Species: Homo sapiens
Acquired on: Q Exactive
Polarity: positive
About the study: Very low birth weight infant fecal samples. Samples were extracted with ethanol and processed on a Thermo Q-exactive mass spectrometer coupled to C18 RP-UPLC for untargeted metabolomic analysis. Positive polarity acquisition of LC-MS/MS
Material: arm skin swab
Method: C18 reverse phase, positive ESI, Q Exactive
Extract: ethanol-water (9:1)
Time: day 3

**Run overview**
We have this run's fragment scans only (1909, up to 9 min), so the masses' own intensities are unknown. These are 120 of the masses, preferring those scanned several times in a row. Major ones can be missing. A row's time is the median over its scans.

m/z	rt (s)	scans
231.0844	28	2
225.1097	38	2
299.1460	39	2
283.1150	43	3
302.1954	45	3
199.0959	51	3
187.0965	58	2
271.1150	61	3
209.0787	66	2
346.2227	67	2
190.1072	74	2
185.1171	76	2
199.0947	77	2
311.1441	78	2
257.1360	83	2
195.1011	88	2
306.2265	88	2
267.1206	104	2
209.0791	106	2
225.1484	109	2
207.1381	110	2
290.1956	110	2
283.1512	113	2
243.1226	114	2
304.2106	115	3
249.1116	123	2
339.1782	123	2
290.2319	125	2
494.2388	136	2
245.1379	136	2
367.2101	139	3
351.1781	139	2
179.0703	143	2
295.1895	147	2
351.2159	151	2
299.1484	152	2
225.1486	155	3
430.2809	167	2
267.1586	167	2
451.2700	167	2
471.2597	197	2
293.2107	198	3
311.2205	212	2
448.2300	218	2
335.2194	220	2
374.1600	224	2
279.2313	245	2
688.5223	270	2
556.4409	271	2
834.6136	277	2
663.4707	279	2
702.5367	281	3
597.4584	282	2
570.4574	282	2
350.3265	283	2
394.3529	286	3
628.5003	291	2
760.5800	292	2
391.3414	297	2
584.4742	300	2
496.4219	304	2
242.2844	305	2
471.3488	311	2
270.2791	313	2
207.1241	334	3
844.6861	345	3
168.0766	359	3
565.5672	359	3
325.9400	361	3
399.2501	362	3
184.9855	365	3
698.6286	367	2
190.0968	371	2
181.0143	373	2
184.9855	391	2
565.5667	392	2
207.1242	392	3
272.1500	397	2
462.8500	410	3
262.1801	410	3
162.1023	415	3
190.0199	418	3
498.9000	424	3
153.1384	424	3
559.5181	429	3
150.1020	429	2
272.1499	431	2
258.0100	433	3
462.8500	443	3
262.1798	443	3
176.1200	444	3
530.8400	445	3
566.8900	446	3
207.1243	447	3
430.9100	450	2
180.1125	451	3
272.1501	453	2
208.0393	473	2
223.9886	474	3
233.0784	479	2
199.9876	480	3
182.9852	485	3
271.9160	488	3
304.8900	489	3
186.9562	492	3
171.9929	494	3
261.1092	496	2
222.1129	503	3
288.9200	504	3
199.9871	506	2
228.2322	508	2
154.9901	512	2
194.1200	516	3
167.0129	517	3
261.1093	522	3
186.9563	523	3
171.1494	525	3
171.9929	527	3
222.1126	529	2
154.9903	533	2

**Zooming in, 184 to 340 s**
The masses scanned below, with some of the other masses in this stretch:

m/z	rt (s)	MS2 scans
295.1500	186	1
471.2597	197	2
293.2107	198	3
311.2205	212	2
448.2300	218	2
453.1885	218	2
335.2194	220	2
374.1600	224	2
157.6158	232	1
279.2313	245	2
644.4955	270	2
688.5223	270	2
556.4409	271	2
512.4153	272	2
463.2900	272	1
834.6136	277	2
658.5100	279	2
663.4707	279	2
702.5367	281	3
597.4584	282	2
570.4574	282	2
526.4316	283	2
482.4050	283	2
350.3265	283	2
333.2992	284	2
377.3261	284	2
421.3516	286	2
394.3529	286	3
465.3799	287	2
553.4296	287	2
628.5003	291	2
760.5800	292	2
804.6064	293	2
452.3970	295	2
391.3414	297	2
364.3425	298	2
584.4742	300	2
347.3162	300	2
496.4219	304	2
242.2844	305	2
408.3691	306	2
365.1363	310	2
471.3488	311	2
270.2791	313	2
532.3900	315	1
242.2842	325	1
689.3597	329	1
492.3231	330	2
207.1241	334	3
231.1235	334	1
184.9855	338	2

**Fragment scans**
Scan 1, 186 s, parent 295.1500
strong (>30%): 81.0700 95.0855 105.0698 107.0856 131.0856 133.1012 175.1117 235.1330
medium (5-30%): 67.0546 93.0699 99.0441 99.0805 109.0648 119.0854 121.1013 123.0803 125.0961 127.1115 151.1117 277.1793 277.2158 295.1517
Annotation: Tentative composition C14H24NaO5+. This ion alone may not settle the call. Confidence 0.79.

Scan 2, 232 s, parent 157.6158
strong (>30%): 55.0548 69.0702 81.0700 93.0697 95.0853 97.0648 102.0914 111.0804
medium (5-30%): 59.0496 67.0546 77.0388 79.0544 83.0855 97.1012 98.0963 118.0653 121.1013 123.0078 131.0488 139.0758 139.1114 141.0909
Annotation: Unassigned.

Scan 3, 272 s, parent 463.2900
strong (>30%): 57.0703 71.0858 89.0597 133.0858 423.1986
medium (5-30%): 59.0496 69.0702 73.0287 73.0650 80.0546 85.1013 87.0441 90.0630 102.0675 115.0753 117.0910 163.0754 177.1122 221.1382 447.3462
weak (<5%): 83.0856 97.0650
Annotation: By mass alone: 133.0858 C6H13O3+, 89.0597 C4H9O2+, 85.1013 C6H13+, 71.0858 C5H11+, 57.0703 C4H9+. Tentative formulas, best first: C23H43O9+ 0.66. Top candidate: [M+H]+ of C23H42O9.

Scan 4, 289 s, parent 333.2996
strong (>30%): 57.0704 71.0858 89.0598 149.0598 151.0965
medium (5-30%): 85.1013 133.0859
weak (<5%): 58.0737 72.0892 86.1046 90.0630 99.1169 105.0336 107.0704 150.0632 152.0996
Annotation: Tentatively 2-[2-(2-tridecoxyethoxy)ethoxy]ethanol, CCCCCCCCCCCCCOCCOCCOCCO or a related isomer (C19H40O4, [M+H]+). Confidence 0.65. Likely class: Organooxygen compounds.

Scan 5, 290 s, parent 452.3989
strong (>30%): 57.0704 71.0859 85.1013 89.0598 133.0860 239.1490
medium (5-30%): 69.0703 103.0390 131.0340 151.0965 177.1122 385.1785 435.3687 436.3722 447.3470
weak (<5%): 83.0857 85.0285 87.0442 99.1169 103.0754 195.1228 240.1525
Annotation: By mass alone: 133.0860 C6H13O3+, 89.0598 C4H9O2+, 85.1013 C6H13+, 71.0859 C5H11+, 57.0704 C4H9+.

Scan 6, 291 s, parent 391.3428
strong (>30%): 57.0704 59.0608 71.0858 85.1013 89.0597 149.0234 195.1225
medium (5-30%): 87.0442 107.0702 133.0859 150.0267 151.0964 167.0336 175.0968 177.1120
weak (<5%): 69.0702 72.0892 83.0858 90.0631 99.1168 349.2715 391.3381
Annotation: Fragment formulas: 195.1225 C8H19O5+, 85.1013 C6H13+, 71.0858 C5H11+, 57.0704 C4H9+. Ion C22H47O5+, likely [M+H]+ of C22H46O5; structure open. Confidence 0.98. Likely class: Organooxygen compounds.
Ranked candidates for C22H46O5 [M+H]+: 2-[2-[2-(2-tetradecoxyethoxy)ethoxy]ethoxy]ethanol, CCCCCCCCCCCCCCOCCOCCOCCOCCO, p=0.46; other, p=0.54

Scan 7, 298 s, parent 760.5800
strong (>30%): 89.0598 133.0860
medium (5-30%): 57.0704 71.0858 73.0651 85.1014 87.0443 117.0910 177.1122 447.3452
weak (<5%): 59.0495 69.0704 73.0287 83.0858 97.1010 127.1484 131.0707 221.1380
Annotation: Assigned ions: 177.1122 C8H17O4+, 133.0860 C6H13O3+, 89.0598 C4H9O2+, 85.1014 C6H13+, 71.0858 C5H11+, 57.0704 C4H9+. Tentatively CCCCCCCCCCCCCCOCCOCCOCCOCCOCCOCCOCCOCCOCCOCCOCCOCCO or a related isomer (C38H78O13, [M+NH4]+). Confidence 0.53. Likely class: Organooxygen compounds.

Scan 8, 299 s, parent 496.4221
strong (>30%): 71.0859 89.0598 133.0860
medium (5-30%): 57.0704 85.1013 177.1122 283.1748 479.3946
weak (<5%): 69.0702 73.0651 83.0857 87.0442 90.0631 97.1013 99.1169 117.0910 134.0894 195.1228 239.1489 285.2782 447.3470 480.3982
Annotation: Neutral losses: NH3 to 479.3946. Tentatively 3,6,9,12,15,18-Hexaoxadotriacontan-1-ol, CCCCCCCCCCCCCCOCCOCCOCCOCCOCCOCCO or a related isomer (C26H54O7, [M+NH4]+). Confidence 0.58. Likely class: Organooxygen compounds.

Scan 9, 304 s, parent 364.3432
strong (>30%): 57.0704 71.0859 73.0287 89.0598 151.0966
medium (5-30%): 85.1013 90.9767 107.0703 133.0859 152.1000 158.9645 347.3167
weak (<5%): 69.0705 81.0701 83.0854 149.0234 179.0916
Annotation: Peaks explained: 151.0966 C6H15O4+, 73.0287 C3H5O2+, 71.0859 C5H11+, 57.0704 C4H9+. Likely 2-[2-(2-tetradecoxyethoxy)ethoxy]ethanol, CCCCCCCCCCCCCCOCCOCCOCCO or a close isomer (C20H42O4, [M+NH4]+). Confidence 0.70. Likely class: Organooxygen compounds.

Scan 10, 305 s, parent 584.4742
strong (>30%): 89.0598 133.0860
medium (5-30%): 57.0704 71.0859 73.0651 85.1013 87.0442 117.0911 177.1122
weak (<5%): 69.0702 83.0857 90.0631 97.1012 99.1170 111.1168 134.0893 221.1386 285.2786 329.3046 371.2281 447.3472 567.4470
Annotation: Fragments: 133.0860 C6H13O3+, 89.0598 C4H9O2+, 71.0859 C5H11+, 57.0704 C4H9+. Tentatively CCCCCCCCCCCCCCOCCOCCOCCOCCOCCOCCOCCOCCO or a related isomer (C30H62O9, [M+NH4]+). Confidence 0.50.

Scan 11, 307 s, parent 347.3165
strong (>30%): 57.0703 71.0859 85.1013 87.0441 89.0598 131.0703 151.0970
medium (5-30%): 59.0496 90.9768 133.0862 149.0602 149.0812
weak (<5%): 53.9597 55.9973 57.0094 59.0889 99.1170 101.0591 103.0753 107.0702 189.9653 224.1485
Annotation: Appears at about the same time as scan 9, and together they fit one molecule, C20H42O4, as [M+NH4]+ there and [M+H]+ here. Tentatively 2-[2-(2-tetradecoxyethoxy)ethoxy]ethanol, CCCCCCCCCCCCCCOCCOCCOCCO or a related isomer (C20H42O4, [M+H]+). Confidence 0.67. Likely class: Organooxygen compounds.

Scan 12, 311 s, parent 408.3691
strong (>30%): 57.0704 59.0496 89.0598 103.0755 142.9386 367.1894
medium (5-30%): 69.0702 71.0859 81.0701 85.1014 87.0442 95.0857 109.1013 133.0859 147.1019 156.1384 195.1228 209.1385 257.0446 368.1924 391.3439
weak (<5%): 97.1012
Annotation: Neutral losses: NH3 to 391.3439. Ion formula C22H50NO5+; adduct and structure open. Confidence 0.97. Likely class: Organooxygen compounds.

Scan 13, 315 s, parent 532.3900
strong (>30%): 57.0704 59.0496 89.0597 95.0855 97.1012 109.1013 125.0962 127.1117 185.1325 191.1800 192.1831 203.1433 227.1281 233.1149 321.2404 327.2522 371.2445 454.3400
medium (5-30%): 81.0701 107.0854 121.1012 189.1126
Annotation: By mass alone: 109.1013 C8H13+, 95.0855 C7H11+, 89.0597 C4H9O2+, 59.0496 C3H7O+, 57.0704 C4H9+.

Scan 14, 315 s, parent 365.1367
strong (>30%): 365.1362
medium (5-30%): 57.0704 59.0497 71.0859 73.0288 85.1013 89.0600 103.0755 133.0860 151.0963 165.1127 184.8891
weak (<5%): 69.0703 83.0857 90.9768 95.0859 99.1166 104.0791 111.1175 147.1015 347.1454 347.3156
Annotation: Tentative composition C20H22NaO5+. This ion alone may not settle the call. Confidence 0.64.

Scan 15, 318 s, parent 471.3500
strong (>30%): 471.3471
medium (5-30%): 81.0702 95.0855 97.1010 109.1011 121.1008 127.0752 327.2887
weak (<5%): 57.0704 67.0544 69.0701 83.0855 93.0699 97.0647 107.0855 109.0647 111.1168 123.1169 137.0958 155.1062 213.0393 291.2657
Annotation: By mass alone: 127.0752 C7H11O2+, 109.1011 C8H13+, 97.1010 C7H13+, 95.0855 C7H11+, 81.0702 C6H9+.

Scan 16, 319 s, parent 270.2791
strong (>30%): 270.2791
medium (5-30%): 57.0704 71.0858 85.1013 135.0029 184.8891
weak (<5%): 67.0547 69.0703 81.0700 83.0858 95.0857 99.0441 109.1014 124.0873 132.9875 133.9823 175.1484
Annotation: Fragments: 85.1013 C6H13+, 71.0858 C5H11+, 57.0704 C4H9+. Tentative composition C17H36NO+. Confidence 0.88.

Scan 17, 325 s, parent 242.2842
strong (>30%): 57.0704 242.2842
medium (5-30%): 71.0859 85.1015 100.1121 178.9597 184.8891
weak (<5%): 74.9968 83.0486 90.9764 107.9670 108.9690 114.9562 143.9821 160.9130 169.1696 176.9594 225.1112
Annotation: Ion formula C16H36N+; adduct and structure open. Confidence 0.98. Likely class: Organonitrogen compounds. This scan alone may not settle the call.

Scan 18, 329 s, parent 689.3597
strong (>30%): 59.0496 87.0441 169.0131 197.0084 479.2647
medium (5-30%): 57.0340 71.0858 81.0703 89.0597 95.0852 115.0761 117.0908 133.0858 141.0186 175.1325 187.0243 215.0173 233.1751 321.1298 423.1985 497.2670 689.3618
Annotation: By mass alone: 133.0858 C6H13O3+, 117.0908 C6H13O2+, 89.0597 C4H9O2+, 87.0441 C4H7O2+, 59.0496 C3H7O+.

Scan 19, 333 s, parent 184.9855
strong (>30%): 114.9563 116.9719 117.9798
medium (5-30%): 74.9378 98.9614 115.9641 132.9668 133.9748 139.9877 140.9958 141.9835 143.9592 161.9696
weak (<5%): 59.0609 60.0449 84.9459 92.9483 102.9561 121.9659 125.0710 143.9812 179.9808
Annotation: Reads as inorganic or metal-containing ion. Confidence 0.80.

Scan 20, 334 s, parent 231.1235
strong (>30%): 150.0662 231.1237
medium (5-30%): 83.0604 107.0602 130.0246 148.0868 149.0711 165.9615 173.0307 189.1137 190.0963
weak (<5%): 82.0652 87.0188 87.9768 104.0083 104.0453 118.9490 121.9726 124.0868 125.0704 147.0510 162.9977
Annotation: Neutral losses: C2H2O to 189.1137. Ion C12H15N4O+, likely [M+H]+ of C12H14N4O; structure open. This scan alone may not settle the call. Confidence 0.85.

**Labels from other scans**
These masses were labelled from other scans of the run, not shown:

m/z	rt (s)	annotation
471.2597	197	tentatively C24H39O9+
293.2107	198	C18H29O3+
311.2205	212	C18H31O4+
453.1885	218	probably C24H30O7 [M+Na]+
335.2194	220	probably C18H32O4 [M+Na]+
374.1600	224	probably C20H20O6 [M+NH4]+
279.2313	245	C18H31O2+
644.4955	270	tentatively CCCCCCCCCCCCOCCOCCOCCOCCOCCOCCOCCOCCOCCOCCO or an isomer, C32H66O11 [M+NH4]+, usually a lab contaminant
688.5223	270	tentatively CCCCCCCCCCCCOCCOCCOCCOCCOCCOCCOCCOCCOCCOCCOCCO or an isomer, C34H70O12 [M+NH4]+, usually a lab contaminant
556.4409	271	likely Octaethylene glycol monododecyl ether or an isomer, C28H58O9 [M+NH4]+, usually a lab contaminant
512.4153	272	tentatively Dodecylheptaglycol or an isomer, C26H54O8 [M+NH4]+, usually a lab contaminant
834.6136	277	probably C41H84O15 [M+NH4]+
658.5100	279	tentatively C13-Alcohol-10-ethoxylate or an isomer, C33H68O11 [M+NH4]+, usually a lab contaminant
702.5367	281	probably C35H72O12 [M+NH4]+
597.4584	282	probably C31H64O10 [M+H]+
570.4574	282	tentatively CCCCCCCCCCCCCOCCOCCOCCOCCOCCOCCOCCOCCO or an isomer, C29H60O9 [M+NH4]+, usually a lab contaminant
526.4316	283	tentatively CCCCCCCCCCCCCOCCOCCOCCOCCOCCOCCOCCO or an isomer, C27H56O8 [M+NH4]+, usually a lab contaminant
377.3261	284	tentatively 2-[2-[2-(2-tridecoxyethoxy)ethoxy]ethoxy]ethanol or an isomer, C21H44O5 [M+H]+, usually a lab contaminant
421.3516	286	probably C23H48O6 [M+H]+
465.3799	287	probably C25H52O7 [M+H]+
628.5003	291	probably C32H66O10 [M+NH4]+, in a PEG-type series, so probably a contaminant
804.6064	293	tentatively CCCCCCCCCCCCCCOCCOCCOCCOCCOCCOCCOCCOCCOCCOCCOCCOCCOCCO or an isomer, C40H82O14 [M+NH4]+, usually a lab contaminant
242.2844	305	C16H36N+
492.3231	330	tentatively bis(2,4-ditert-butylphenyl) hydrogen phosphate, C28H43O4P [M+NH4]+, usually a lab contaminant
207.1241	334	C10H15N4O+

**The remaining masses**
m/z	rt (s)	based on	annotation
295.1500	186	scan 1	tentatively C14H24NaO5+
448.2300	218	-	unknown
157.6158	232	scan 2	unknown
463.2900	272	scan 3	unknown
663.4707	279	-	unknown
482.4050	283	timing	probably [M+NH4]+ of the molecule that gives 465.3799 (C25H52O7)
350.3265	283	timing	probably [M+NH4]+ of the molecule that gives 333.2992 (tentatively 2-[2-(2-tridecoxyethoxy)ethoxy]ethanol or an isomer), usually a lab contaminant
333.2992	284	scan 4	tentatively 2-[2-(2-tridecoxyethoxy)ethoxy]ethanol or an isomer, C19H40O4 [M+H]+, usually a lab contaminant
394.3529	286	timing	probably [M+NH4]+ of the molecule that gives 377.3261 (C21H44O5), usually a lab contaminant
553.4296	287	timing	probably [M+H]+ of the molecule that gives 570.4574 (tentatively CCCCCCCCCCCCCOCCOCCOCCOCCOCCOCCOCCOCCO or an isomer), usually a lab contaminant
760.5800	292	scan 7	tentatively CCCCCCCCCCCCCCOCCOCCOCCOCCOCCOCCOCCOCCOCCOCCOCCOCCO or an isomer, C38H78O13 [M+NH4]+, usually a lab contaminant
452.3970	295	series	probably an ethoxylated polymer, in a series with steps of C2H4O
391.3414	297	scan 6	probably C22H46O5 [M+H]+
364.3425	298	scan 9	likely 2-[2-(2-tetradecoxyethoxy)ethoxy]ethanol or an isomer, C20H42O4 [M+NH4]+, usually a lab contaminant
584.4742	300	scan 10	tentatively CCCCCCCCCCCCCCOCCOCCOCCOCCOCCOCCOCCOCCO or an isomer, C30H62O9 [M+NH4]+, usually a lab contaminant
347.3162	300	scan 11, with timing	probably [M+H]+ of the molecule that gives 364.3425 (likely 2-[2-(2-tetradecoxyethoxy)ethoxy]ethanol or an isomer), usually a lab contaminant
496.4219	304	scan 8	tentatively 3,6,9,12,15,18-Hexaoxadotriacontan-1-ol or an isomer, C26H54O7 [M+NH4]+, usually a lab contaminant
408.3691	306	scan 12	C22H50NO5+
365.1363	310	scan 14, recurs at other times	tentatively C20H22NaO5+ (perhaps background, or a peak's tail)
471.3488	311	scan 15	unknown
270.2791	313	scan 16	tentatively C17H36NO+
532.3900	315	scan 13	unknown
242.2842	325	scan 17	probably C16H36N+
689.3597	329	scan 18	unknown
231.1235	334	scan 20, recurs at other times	probably C12H14N4O [M+H]+ (perhaps background, or a peak's tail)
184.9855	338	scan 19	probably an inorganic or metal-containing ion

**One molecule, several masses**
- At 282 s, 2 masses probably come from one molecule, tentatively CCCCCCCCCCCCCOCCOCCOCCOCCOCCOCCOCCOCCO or an isomer (C29H60O9), usually a lab contaminant: 570.4574 [M+NH4]+ and 553.4296 [M+H]+.
- At 284 s, 2 masses probably come from one molecule, tentatively 2-[2-(2-tridecoxyethoxy)ethoxy]ethanol or an isomer (C19H40O4), usually a lab contaminant: 333.2992 [M+H]+ and 350.3265 [M+NH4]+.
- At 284 s, 2 masses probably come from one molecule, tentatively 2-[2-[2-(2-tridecoxyethoxy)ethoxy]ethoxy]ethanol or an isomer (C21H44O5), usually a lab contaminant: 377.3261 [M+H]+ and 394.3529 [M+NH4]+.
- At 287 s, 2 masses probably come from one molecule, C25H52O7: 465.3799 [M+H]+ and 482.4050 [M+NH4]+.
- At 298 s, 2 masses probably come from one molecule, likely 2-[2-(2-tetradecoxyethoxy)ethoxy]ethanol or an isomer (C20H42O4), usually a lab contaminant: 364.3425 [M+NH4]+ and 347.3162 [M+H]+.